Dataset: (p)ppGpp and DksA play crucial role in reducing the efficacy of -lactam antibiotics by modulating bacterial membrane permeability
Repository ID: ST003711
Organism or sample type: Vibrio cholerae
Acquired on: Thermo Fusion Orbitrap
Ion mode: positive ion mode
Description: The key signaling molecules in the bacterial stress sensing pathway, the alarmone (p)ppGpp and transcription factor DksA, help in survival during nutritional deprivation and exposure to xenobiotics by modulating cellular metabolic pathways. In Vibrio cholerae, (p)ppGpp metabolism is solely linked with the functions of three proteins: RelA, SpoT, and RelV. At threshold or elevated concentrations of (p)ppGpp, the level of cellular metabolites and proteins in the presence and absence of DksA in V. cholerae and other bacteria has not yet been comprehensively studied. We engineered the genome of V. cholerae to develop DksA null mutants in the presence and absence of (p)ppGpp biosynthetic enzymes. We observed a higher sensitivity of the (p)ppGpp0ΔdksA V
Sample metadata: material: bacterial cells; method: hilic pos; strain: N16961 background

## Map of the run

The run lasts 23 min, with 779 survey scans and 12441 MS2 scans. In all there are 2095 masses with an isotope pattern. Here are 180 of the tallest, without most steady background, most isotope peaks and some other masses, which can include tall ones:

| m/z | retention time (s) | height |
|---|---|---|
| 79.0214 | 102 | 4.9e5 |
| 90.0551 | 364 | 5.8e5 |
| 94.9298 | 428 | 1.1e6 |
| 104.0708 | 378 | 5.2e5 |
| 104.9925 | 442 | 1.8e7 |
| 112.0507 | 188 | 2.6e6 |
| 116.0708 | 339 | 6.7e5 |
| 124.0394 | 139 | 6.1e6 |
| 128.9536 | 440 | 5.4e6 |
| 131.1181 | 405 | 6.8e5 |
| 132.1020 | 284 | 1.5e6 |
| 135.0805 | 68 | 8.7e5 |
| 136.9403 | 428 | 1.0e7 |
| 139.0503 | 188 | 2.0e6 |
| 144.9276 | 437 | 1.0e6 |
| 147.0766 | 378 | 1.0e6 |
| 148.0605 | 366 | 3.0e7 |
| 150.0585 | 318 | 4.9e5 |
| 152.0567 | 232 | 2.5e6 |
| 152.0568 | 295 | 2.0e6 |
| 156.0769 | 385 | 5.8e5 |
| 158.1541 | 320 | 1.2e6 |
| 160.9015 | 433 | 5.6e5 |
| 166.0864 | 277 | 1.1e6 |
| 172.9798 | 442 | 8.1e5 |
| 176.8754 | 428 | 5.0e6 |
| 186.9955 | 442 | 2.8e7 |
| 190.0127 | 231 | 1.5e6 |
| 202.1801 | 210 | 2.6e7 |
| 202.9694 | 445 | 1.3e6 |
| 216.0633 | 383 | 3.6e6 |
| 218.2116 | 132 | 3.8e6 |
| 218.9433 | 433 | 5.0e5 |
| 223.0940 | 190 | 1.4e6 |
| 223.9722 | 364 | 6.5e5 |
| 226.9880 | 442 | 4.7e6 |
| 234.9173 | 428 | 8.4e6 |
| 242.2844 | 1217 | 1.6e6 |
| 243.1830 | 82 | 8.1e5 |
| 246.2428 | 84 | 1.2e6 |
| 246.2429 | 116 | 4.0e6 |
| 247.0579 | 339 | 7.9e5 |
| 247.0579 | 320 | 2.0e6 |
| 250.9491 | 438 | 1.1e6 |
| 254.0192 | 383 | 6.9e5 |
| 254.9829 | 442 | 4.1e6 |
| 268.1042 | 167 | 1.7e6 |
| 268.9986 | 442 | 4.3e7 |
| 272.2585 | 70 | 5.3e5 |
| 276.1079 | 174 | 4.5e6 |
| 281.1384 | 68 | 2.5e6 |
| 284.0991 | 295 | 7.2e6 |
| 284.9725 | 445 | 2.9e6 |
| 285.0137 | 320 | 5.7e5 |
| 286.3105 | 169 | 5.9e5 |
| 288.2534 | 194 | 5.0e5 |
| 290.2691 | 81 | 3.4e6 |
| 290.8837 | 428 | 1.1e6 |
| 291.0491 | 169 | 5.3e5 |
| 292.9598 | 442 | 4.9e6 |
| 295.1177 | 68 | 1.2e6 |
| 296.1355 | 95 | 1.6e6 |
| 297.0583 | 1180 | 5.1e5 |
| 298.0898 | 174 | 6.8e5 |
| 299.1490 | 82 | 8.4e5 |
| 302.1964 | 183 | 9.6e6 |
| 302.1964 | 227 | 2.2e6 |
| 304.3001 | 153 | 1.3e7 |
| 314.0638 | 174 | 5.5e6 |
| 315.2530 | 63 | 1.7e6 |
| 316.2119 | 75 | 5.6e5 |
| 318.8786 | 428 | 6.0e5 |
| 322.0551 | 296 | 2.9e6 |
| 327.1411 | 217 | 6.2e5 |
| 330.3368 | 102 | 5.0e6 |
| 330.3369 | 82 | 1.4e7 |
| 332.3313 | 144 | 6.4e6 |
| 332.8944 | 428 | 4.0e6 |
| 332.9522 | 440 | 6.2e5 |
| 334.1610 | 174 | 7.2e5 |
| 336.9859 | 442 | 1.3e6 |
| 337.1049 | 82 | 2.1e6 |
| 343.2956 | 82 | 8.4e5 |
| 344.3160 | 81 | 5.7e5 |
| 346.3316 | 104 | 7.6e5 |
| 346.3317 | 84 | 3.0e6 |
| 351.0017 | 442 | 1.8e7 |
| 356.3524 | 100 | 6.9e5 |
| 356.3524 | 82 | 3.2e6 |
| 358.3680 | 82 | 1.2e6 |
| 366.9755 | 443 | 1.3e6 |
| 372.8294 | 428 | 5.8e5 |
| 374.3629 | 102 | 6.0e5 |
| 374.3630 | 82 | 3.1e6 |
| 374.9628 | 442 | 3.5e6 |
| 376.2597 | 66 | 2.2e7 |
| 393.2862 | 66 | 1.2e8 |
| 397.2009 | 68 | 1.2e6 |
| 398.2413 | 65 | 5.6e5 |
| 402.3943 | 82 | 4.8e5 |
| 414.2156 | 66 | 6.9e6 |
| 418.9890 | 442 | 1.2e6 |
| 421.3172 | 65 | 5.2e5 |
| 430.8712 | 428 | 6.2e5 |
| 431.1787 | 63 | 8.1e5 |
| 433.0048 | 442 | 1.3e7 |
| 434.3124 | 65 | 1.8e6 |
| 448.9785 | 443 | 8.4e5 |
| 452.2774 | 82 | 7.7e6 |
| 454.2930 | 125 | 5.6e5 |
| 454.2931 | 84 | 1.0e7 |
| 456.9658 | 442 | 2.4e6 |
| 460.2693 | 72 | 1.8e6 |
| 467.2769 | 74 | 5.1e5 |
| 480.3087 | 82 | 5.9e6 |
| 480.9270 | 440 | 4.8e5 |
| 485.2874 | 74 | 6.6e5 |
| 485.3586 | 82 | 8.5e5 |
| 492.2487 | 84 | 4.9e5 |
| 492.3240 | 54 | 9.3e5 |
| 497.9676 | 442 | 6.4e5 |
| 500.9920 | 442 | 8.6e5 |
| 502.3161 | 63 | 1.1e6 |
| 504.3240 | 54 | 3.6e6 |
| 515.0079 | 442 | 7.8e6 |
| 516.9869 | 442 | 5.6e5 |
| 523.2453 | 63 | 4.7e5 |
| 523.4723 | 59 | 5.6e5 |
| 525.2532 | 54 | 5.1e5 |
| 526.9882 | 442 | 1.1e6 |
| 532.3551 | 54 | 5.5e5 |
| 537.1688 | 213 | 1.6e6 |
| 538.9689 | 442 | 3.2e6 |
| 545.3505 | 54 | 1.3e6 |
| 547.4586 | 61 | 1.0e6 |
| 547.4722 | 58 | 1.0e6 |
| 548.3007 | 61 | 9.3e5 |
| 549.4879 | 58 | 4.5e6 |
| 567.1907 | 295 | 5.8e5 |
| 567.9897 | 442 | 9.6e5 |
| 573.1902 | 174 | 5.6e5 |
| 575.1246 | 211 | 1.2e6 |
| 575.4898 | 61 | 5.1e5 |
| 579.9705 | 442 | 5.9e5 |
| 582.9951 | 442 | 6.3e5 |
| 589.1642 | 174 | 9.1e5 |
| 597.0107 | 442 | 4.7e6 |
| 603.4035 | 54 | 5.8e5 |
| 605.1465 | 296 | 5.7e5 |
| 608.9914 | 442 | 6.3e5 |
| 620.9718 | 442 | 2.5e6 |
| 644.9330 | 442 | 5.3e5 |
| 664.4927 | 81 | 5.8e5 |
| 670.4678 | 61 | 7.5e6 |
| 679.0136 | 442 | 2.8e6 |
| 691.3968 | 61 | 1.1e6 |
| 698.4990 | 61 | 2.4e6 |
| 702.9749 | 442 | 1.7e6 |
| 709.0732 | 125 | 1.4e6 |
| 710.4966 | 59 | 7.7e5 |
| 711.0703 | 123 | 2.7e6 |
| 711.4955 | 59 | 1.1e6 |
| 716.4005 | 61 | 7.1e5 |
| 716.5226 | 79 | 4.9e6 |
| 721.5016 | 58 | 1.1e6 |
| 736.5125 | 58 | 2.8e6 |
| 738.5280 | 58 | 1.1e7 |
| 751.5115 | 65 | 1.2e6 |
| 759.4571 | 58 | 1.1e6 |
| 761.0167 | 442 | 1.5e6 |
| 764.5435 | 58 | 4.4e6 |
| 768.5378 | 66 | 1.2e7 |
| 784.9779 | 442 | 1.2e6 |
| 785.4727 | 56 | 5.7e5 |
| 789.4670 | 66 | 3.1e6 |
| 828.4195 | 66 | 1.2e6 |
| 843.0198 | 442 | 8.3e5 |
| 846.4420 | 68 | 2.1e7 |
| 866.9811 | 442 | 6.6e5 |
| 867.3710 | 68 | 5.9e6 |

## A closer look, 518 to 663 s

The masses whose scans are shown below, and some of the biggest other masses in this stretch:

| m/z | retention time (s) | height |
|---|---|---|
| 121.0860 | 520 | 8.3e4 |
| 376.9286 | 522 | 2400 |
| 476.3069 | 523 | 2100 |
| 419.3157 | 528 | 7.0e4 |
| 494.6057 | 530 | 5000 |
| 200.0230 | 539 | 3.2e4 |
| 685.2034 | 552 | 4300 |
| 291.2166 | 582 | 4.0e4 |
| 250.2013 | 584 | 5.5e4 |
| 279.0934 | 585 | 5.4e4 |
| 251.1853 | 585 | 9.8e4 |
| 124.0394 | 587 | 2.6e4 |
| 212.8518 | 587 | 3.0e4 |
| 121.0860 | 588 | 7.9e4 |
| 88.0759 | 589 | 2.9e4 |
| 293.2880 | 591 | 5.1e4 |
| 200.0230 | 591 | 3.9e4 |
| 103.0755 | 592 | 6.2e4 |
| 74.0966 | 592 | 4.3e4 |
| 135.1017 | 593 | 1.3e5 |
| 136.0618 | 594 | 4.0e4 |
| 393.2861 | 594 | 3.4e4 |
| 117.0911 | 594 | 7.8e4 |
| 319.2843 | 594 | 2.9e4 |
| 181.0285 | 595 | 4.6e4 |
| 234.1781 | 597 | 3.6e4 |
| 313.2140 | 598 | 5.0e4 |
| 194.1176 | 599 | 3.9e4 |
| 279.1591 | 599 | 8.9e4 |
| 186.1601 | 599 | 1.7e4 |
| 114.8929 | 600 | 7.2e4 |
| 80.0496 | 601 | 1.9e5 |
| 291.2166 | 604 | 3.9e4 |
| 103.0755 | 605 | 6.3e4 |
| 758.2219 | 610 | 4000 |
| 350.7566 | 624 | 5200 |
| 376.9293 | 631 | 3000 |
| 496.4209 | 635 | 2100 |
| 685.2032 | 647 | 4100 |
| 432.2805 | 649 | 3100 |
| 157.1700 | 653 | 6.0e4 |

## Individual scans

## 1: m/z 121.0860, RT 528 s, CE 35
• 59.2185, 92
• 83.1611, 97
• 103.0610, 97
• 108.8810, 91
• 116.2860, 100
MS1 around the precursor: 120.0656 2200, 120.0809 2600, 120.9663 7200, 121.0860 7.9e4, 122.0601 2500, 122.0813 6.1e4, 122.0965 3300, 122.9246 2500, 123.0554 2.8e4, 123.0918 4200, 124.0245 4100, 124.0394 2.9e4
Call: Tentative composition C5H13O3+. This scan alone may not settle the call. Much of the strong signal is not assigned to this ion.

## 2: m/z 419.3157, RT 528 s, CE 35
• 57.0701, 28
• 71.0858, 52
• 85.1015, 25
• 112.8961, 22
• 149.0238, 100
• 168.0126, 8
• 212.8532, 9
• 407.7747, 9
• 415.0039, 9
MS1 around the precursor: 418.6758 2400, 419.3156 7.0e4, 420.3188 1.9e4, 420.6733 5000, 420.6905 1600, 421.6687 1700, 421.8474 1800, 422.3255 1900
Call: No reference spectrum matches. Tentative formulas, best first: C26H43O4+ 0.83. If C26H43O4+: assigned product ions: 149.0238 C8H5O3+, 85.1015 C6H13+, 71.0858 C5H11+, 57.0701 C4H9+.

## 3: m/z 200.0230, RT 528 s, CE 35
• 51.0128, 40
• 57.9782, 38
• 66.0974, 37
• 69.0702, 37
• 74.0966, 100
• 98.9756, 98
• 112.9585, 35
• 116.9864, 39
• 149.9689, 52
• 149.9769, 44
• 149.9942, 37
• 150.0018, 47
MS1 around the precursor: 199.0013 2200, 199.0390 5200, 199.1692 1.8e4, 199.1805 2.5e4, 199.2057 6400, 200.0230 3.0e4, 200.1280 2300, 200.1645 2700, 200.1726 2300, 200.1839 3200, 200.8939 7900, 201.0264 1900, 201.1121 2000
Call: Reads as inorganic or metal-containing ion.

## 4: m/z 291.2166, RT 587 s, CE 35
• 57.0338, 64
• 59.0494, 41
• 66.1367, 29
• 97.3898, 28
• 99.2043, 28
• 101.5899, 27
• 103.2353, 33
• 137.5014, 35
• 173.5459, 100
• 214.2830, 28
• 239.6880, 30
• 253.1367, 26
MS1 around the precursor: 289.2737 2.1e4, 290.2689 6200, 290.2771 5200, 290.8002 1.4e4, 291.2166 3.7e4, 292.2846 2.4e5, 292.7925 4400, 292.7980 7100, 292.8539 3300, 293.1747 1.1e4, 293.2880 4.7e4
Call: The ion is C15H31O5+. Much of the strong signal is not assigned to this ion.

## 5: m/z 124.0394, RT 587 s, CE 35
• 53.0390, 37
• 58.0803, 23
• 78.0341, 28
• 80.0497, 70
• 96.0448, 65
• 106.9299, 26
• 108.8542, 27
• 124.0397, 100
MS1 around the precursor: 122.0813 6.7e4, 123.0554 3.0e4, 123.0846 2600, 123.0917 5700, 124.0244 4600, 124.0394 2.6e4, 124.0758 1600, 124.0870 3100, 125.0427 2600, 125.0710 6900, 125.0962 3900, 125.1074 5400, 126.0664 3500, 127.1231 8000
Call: [M+H]+ of C6H5NO2; a weak lead is nicotinic acid, O=C(O)c1cccnc1 or something close to it. Likely class: Pyridines and derivatives.
Structure candidates for C6H5NO2 [M+H]+, most likely first:
- nicotinic acid, O=C(O)c1cccnc1, p=0.35
- Isonicotinic acid, O=C(O)c1ccncc1, p=0.07
- 1,4-dihydrofuro[3,4-b]pyrrol-6-one, O=C1OCc2cc[nH]c21, p=0.03
- something else, p=0.55
Peak assignments:
- 53.0390 C4H5+ loss of C2HNO2
- 78.0341 C5H4N+ loss of CH2O2
- 80.0497 C5H6N+ loss of CO2
- 96.0448 C5H6NO+ loss of CO
- 124.0397 C6H6NO2+ (precursor)

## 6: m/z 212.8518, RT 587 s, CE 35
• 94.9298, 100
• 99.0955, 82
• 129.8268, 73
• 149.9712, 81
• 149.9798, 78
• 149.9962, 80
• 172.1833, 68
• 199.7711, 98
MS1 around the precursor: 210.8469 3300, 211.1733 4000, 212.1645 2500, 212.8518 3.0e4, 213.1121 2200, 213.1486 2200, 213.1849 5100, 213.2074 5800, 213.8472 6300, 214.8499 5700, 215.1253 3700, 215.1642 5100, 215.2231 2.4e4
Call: Reads as inorganic or metal-containing ion.

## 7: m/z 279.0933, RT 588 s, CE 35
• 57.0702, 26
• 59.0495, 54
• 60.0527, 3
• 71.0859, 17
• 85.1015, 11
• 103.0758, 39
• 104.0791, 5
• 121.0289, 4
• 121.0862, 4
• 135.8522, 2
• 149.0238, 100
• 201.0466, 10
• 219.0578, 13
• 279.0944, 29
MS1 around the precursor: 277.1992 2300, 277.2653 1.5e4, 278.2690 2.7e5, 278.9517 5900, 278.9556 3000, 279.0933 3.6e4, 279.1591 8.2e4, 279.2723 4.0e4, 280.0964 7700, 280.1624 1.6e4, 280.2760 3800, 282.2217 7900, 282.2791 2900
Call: Tentative composition C18H16OP+. Much of the strong signal is not assigned to this ion. The spectrum may be mixed.

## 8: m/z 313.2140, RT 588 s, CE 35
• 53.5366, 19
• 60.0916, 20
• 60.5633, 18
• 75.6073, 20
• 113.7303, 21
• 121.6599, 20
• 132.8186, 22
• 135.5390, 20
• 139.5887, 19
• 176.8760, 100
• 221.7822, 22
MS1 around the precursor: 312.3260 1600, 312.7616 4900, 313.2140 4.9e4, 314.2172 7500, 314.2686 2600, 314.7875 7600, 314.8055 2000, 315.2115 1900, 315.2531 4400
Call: The ion is C16H34KO3+. This ion alone may not settle the call. Much of the strong signal is not assigned to this ion.

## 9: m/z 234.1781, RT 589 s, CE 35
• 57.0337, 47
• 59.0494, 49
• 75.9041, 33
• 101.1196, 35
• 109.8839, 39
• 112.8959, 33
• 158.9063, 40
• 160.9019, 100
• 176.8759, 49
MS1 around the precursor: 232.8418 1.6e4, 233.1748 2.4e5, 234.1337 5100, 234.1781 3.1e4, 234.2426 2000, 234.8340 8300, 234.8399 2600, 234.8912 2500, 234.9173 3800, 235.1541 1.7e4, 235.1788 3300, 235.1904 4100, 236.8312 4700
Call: The ion is C12H25O4+. The selected precursor is its M+1 isotope peak.

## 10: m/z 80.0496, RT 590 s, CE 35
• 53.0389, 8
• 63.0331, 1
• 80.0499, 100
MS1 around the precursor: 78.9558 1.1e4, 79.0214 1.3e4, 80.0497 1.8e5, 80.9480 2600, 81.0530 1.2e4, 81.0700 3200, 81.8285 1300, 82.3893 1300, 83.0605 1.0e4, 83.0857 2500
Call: The ion is C5H6N+. This scan alone may not settle the call.
Peak assignments:
- 53.0389 C4H5+ loss of HCN
- 80.0499 C5H6N+ (precursor)

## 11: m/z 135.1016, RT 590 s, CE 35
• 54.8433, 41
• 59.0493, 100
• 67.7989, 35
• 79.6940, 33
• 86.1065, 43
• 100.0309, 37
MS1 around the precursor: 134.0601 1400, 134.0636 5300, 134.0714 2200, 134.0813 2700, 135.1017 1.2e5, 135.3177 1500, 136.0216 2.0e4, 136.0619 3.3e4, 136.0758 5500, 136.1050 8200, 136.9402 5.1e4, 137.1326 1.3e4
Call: C6H15O3+; most likely C6H14O3 as [M+H]+. No structure assigned. Much of the strong signal is not assigned to this ion.

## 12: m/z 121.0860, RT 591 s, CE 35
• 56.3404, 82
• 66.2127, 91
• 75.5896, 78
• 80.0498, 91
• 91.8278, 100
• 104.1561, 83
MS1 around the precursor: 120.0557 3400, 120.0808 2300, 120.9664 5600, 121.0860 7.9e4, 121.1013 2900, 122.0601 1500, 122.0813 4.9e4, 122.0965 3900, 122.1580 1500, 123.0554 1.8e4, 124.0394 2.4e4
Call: Tentative composition C5H13O3+. This scan alone may not settle the call. Much of the strong signal is not assigned to this ion.

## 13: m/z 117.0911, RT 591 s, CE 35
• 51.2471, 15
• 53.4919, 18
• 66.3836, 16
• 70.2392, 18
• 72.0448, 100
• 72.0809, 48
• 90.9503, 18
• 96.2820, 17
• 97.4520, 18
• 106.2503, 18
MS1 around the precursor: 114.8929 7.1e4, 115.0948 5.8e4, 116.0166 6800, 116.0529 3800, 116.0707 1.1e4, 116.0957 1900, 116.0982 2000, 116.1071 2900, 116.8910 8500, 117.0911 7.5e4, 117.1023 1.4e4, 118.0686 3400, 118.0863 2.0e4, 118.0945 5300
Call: C6H13O2+; most likely C6H12O2 as [M+H]+. No structure assigned. Much of the strong signal is not assigned to this ion.

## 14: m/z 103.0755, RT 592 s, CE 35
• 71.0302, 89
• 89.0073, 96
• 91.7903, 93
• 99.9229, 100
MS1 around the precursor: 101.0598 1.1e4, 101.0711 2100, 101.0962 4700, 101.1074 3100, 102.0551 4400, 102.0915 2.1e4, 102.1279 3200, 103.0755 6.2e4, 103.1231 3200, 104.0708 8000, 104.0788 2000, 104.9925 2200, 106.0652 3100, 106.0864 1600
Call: C5H11O2+; most likely C5H10O2 as [M+H]+. No structure assigned. Much of the strong signal is not assigned to this ion.

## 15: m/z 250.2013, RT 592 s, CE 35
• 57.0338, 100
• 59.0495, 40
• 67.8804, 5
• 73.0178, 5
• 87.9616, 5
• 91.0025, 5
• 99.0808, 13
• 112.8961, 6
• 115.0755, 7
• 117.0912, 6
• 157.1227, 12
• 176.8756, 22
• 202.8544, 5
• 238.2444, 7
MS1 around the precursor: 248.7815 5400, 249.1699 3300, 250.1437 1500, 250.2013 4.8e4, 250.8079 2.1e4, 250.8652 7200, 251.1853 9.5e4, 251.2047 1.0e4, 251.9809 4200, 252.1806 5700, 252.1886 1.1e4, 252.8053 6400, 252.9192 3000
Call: Tentative composition C12H28NO4+.
Structure candidates for C12H24O4 [M+NH4]+, most likely first:
- C=CCOCC(C)OCC(C)OCC(C)O, p=0.31
- 2-[2-(2-prop-2-enoxypropoxy)propoxy]propan-1-ol, C=CCOC(C)COC(C)COC(C)CO, p=0.05
- something else, p=0.64
Peak assignments:
- 57.0338 C3H5O+
- 59.0495 C3H7O+ loss of C9H21NO3
- 91.0025 C2H3O4+
- 99.0808 C6H11O+
- 115.0755 C6H11O2+
- 117.0912 C6H13O2+ loss of C6H15NO2
- 157.1227 C9H17O2+

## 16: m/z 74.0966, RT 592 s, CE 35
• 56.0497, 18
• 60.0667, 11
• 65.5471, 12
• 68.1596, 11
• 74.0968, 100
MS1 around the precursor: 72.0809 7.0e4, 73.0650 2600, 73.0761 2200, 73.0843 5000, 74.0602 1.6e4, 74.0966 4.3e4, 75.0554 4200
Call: The ion is C4H12N+. This scan alone may not settle the call.

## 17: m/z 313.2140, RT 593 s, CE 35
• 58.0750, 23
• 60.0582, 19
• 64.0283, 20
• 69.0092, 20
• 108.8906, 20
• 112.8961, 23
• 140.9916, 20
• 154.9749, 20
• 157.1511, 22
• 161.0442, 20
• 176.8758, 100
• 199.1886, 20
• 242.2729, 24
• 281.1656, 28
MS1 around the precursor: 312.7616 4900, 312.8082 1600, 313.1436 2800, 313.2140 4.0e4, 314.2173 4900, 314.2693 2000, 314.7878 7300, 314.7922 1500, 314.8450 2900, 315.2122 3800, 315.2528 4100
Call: The ion is C16H34KO3+. This ion alone may not settle the call. Much of the strong signal is not assigned to this ion.

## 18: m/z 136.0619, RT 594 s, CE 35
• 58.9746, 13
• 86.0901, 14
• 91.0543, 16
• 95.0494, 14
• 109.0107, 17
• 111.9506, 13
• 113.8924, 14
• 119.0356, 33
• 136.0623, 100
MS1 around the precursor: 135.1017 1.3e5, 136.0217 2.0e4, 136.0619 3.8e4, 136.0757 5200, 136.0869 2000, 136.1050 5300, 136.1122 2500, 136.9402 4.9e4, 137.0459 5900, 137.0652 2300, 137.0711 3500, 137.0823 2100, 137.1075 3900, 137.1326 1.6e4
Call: The ion is C5H6N5+.

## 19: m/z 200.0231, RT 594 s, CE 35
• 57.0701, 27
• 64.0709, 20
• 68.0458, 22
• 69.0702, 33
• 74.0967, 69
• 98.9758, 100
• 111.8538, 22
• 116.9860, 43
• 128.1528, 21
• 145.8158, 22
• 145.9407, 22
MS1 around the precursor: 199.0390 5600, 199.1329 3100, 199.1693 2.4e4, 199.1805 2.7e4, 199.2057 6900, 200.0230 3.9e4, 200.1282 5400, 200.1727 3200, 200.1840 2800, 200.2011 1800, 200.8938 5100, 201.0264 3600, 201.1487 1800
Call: Reads as inorganic or metal-containing ion.

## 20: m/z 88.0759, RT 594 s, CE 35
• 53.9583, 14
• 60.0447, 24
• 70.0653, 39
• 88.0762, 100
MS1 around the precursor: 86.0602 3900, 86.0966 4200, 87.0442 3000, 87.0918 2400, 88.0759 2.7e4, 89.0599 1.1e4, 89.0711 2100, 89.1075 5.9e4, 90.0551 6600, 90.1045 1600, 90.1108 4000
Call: C4H10NO+; most likely C4H9NO as [M+H]+. No structure assigned.
Structure candidates for C4H9NO [M+H]+, most likely first:
- 2-aminobut-3-en-2-ol, C=CC(C)(N)O, p=0.28
- 1-ethylaziridin-2-ol, CCN1CC1O, p=0.10
- 1-(methylamino)prop-1-en-1-ol, CC=C(O)NC, p=0.08
- 2-(1-Aziridinyl)ethanol, OCCN1CC1, p=0.06
- something else, p=0.48
Peak assignments:
- 60.0447 C2H6NO+ loss of C2H4
- 70.0653 C4H8N+ loss of H2O
- 88.0762 C4H10NO+ (precursor)

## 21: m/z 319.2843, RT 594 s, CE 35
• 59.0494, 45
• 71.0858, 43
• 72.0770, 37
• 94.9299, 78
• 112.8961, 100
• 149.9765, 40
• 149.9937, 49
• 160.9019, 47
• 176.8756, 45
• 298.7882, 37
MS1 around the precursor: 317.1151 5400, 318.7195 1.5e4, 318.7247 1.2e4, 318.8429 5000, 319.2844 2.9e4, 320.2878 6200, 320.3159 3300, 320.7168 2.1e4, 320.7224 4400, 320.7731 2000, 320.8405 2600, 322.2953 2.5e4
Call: Tentative composition C18H39O4+. This ion alone may not settle the call. Much of the strong signal is not assigned to this ion. The spectrum may be mixed.

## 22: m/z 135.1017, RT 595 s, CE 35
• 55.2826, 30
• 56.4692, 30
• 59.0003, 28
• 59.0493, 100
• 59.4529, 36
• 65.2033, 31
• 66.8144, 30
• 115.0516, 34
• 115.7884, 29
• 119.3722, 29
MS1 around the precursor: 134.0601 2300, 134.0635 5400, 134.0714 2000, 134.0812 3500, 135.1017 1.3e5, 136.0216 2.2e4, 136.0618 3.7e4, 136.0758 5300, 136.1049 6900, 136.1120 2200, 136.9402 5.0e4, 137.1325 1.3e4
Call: C6H15O3+; most likely C6H14O3 as [M+H]+. No structure assigned. Much of the strong signal is not assigned to this ion.

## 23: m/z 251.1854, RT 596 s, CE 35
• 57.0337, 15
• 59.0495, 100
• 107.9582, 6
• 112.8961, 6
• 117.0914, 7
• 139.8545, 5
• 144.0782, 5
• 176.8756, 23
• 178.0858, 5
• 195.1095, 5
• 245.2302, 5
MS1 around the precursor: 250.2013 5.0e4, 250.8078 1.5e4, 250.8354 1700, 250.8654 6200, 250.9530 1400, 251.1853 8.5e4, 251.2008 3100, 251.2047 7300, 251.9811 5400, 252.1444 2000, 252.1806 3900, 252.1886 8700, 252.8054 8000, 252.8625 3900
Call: Tentatively Tetrapropylene glycol, CC(O)COC(C)COC(C)COC(C)CO (C12H26O5, [M+H]+). This scan alone may not settle the call.
Structure candidates for C12H26O5 [M+H]+, most likely first:
- Tetrapropylene glycol, CC(O)COC(C)COC(C)COC(C)CO, p=0.59
- CC(O)COC(C)COCC(C)OCC(C)O, p=0.04
- something else, p=0.37
Peak assignments:
- 57.0337 C3H5O+
- 59.0495 C3H7O+ loss of C9H20O4
- 117.0914 C6H13O2+ loss of C6H14O3

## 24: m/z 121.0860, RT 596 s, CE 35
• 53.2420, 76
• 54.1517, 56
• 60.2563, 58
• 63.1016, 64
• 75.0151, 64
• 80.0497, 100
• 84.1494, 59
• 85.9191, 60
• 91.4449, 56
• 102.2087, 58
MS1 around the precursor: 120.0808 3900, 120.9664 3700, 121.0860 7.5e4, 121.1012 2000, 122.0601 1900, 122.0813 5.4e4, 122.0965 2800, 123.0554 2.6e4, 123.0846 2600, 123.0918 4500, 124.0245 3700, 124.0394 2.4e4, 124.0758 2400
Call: C5H13O3+; most likely C5H12O3 as [M+H]+. No structure assigned. Much of the strong signal is not assigned to this ion.

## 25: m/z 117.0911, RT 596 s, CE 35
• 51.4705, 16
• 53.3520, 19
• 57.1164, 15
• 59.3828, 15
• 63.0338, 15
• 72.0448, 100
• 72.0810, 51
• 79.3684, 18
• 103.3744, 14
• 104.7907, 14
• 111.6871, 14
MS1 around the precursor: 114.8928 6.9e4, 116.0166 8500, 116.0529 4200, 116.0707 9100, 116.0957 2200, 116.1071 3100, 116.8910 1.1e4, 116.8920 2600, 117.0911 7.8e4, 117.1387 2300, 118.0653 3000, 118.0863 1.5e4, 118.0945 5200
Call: C6H13O2+; most likely C6H12O2 as [M+H]+. No structure assigned. Much of the strong signal is not assigned to this ion.

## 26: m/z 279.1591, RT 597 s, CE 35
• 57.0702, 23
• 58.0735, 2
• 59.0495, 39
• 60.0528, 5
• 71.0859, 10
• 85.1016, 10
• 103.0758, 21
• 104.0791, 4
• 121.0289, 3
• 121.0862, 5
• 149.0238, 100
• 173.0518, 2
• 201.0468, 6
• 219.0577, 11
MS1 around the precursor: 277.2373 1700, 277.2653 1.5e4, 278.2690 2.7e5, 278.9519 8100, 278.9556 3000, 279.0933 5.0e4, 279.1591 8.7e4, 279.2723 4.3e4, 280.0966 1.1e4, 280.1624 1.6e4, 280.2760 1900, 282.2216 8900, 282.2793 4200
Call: C16H23O4+; most likely C16H22O4 as [M+H]+. No structure assigned. Likely class: Benzene and substituted derivatives. The spectrum may be mixed.
Structure candidates for C16H22O4 [M+H]+, most likely first:
- Diisobutyl phthalate, CC(C)COC(=O)c1ccccc1C(=O)OCC(C)C, p=0.16
- Octyl hydrogen phthalate, CCCCCCCCOC(=O)c1ccccc1C(=O)O, p=0.07
- Dibutyl phthalate, CCCCOC(=O)c1ccccc1C(=O)OCCCC, p=0.05
- something else, p=0.72
Peak assignments:
- 57.0702 C4H9+
- 59.0495 C3H7O+
- 71.0859 C5H11+
- 85.1016 C6H13+ loss of C10H10O4
- 103.0758 C5H11O2+ loss of C11H12O2
- 121.0862 C5H13O3+ loss of C11H10O
- 149.0238 C8H5O3+ loss of C8H18O

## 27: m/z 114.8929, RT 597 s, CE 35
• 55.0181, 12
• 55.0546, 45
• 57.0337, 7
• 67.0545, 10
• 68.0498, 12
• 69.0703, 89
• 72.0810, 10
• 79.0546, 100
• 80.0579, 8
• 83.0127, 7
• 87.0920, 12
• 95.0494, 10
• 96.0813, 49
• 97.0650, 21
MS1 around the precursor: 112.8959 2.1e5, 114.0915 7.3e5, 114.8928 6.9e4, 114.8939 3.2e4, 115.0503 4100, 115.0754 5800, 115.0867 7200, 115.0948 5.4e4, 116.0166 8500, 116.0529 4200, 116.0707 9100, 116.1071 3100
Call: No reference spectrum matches. No confident formula. The spectrum may be mixed.

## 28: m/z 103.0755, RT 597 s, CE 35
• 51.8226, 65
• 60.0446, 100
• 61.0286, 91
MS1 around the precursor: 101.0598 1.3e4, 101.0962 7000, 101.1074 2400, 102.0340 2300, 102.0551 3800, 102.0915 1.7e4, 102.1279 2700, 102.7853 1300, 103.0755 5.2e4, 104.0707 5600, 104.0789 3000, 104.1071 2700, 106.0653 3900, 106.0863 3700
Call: C5H11O2+; most likely C5H10O2 as [M+H]+. No structure assigned. Much of the strong signal is not assigned to this ion.

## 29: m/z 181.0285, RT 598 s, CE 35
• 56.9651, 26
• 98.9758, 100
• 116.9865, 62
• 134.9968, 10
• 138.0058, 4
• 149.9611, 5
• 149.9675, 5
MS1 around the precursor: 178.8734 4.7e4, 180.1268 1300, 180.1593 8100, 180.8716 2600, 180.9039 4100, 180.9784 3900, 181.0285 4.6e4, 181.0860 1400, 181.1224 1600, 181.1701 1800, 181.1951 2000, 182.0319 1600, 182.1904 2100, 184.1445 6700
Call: Reads as inorganic or metal-containing ion.

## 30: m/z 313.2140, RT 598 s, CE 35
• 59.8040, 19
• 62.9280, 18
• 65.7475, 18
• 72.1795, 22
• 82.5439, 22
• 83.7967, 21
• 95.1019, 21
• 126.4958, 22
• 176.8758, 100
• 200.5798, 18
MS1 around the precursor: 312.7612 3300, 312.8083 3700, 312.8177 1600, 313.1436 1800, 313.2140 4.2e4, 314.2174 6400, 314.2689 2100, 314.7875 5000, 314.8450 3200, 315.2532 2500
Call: The ion is C16H34KO3+. This ion alone may not settle the call. Much of the strong signal is not assigned to this ion.

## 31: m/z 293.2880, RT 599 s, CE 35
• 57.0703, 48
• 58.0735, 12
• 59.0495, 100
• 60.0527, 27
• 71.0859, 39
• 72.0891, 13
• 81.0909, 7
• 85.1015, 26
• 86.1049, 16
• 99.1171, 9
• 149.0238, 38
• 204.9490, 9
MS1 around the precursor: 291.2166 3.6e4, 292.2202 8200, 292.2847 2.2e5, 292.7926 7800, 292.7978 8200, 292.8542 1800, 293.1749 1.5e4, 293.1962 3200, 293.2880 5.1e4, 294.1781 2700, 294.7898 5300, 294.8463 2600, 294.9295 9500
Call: C16H38NO3+; most likely C16H34O3 as [M+NH4]+. No structure assigned. The selected precursor is its M+1 isotope peak.

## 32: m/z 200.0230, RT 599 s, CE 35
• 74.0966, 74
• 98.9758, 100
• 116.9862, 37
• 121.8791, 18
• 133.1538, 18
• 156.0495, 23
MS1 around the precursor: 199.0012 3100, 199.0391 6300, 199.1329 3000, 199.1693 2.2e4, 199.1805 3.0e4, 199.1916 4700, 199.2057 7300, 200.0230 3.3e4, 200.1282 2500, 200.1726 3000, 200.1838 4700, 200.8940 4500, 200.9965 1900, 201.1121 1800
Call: Reads as inorganic or metal-containing ion. This scan alone may not settle the call.

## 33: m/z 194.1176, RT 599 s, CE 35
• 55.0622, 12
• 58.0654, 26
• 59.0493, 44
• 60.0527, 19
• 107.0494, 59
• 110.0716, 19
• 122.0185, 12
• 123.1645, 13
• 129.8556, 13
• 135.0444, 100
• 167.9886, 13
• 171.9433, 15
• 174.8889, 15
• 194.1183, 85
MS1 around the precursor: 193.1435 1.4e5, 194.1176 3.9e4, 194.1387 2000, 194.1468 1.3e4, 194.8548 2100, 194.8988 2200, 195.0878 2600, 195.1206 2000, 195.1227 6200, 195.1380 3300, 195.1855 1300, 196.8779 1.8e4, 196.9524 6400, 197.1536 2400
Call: The ion is C11H16NO2+. This scan alone may not settle the call.
Structure candidates for C11H16NO2 [M]+, most likely first:
- (4-carboxyphenyl)methyl-trimethylazanium, C[N+](C)(C)Cc1ccc(C(=O)O)cc1, p=0.32
- something else, p=0.68
Peak assignments:
- 58.0654 C3H8N+ loss of C8H8O2
- 59.0493 C3H7O+ loss of C8H9NO
- 107.0494 C7H7O+ loss of C4H9NO
- 135.0444 C8H7O2+ loss of C3H9N
- 194.1183 C11H16NO2+ (precursor)

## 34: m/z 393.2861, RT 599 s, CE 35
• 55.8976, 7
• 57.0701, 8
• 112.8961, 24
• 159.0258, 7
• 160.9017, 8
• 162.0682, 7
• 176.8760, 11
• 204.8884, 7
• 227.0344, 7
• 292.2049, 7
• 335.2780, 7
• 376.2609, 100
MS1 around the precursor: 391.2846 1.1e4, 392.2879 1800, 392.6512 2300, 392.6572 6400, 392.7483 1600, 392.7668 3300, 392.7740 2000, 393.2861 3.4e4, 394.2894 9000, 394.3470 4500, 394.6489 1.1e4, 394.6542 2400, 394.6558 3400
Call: Tentatively CC(C)(C)C(=O)Nc1cc(NC(=O)C(C)(C)C)cc(NC(=O)C(C)(C)C)c1 (C21H33N3O3, [M+NH4]+). Likely class: Benzene and substituted derivatives. This scan alone may not settle the call.
Structure candidates for C21H33N3O3 [M+NH4]+, most likely first:
- CC(C)(C)C(=O)Nc1cc(NC(=O)C(C)(C)C)cc(NC(=O)C(C)(C)C)c1, p=0.55
- something else, p=0.45
Peak assignments:
- 57.0701 C4H9+
- 376.2609 C21H34N3O3+ loss of NH3

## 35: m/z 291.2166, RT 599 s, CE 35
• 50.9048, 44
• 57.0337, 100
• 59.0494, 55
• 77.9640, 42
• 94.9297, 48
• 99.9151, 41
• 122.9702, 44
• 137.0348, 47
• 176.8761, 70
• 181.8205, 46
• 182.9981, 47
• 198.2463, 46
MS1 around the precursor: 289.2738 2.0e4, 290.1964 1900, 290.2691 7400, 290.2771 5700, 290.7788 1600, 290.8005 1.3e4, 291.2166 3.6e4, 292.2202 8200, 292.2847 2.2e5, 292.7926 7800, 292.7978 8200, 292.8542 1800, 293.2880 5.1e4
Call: Tentative composition C15H31O5+. Much of the strong signal is not assigned to this ion.

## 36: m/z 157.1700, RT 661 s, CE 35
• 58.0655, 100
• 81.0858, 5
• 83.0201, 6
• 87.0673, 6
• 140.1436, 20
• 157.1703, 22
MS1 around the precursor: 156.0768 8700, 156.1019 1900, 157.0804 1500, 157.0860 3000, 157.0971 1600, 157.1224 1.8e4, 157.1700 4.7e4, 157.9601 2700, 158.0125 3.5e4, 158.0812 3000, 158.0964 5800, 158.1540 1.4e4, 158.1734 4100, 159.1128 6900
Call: C9H21N2+; most likely C9H20N2 as [M+H]+. No structure assigned.
Peak assignments:
- 58.0655 C3H8N+ loss of C6H13N
- 140.1436 C9H18N+ loss of NH3
- 157.1703 C9H21N2+ (precursor)

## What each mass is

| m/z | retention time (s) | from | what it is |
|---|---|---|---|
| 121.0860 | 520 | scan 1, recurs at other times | tentatively C5H13O3+ (the spectrum may be mixed) (perhaps background, or a peak's tail) |
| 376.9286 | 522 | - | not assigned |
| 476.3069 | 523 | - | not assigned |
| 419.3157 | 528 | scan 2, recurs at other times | not assigned (perhaps background, or a peak's tail) |
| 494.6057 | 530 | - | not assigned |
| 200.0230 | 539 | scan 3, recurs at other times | probably an inorganic or metal-containing ion (perhaps background, or a peak's tail) |
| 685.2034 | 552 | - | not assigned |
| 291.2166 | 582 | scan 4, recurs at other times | probably C15H31O5+ (the spectrum may be mixed) (perhaps background, or a peak's tail) |
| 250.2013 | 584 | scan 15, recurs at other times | tentatively C12H28NO4+ (perhaps background, or a peak's tail) |
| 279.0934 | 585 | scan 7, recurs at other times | tentatively C18H16OP+ (the spectrum may be mixed) (perhaps background, or a peak's tail) |
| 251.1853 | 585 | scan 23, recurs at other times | tentatively Tetrapropylene glycol, C12H26O5 [M+H]+, usually a lab contaminant (perhaps background, or a peak's tail) |
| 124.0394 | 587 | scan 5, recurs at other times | tentatively nicotinic acid or an isomer, C6H5NO2 [M+H]+ (perhaps background, or a peak's tail) |
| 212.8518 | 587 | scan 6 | probably an inorganic or metal-containing ion |
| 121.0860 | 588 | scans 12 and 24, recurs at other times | probably C5H12O3 [M+H]+ (the spectrum may be mixed) (perhaps background, or a peak's tail) |
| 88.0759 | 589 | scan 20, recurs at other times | probably C4H9NO [M+H]+ (perhaps background, or a peak's tail) |
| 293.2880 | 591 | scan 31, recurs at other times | perhaps an isotope peak of C16H38NO3+ (perhaps background, or a peak's tail) |
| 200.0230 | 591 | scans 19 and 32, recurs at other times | probably an inorganic or metal-containing ion (perhaps background, or a peak's tail) |
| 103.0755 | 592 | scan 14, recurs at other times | probably C5H10O2 [M+H]+ (the spectrum may be mixed) (perhaps background, or a peak's tail) |
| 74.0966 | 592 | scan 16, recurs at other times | probably C4H12N+ (perhaps background, or a peak's tail) |
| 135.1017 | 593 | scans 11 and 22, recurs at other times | probably C6H14O3 [M+H]+ (the spectrum may be mixed) (perhaps background, or a peak's tail) |
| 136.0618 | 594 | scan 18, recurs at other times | probably C5H6N5+ (perhaps background, or a peak's tail) |
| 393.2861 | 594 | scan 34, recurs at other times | tentatively CC(C)(C)C(=O)Nc1cc(NC(=O)C(C)(C)C)cc(NC(=O)C(C)(C)C)c1, C21H33N3O3 [M+NH4]+, usually a lab contaminant (perhaps background, or a peak's tail) |
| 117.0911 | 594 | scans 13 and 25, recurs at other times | probably C6H12O2 [M+H]+ (the spectrum may be mixed) (perhaps background, or a peak's tail) |
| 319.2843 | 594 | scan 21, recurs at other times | tentatively C18H39O4+ (the spectrum may be mixed) (perhaps background, or a peak's tail) |
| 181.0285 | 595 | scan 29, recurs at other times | probably an inorganic or metal-containing ion (perhaps background, or a peak's tail) |
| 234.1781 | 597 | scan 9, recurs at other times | perhaps an isotope peak of C12H25O4+ (perhaps background, or a peak's tail) |
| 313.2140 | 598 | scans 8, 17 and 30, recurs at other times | probably C16H34KO3+ (the spectrum may be mixed) (perhaps background, or a peak's tail) |
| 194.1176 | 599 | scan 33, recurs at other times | probably C11H16NO2+ (perhaps background, or a peak's tail) |
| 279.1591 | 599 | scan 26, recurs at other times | probably C16H22O4 [M+H]+ (the spectrum may be mixed) (perhaps background, or a peak's tail) |
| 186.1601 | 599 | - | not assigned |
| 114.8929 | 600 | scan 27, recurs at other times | not assigned (perhaps background, or a peak's tail) |
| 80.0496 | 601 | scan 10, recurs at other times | probably C5H6N+ (perhaps background, or a peak's tail) |
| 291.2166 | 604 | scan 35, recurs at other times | tentatively C15H31O5+ (the spectrum may be mixed) (perhaps background, or a peak's tail) |
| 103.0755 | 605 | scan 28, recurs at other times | probably C5H10O2 [M+H]+ (the spectrum may be mixed) (perhaps background, or a peak's tail) |
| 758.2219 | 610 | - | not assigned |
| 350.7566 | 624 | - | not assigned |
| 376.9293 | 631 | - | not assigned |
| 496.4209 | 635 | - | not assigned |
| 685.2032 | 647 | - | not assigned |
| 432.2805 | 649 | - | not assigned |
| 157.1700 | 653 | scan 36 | probably C9H20N2 [M+H]+ |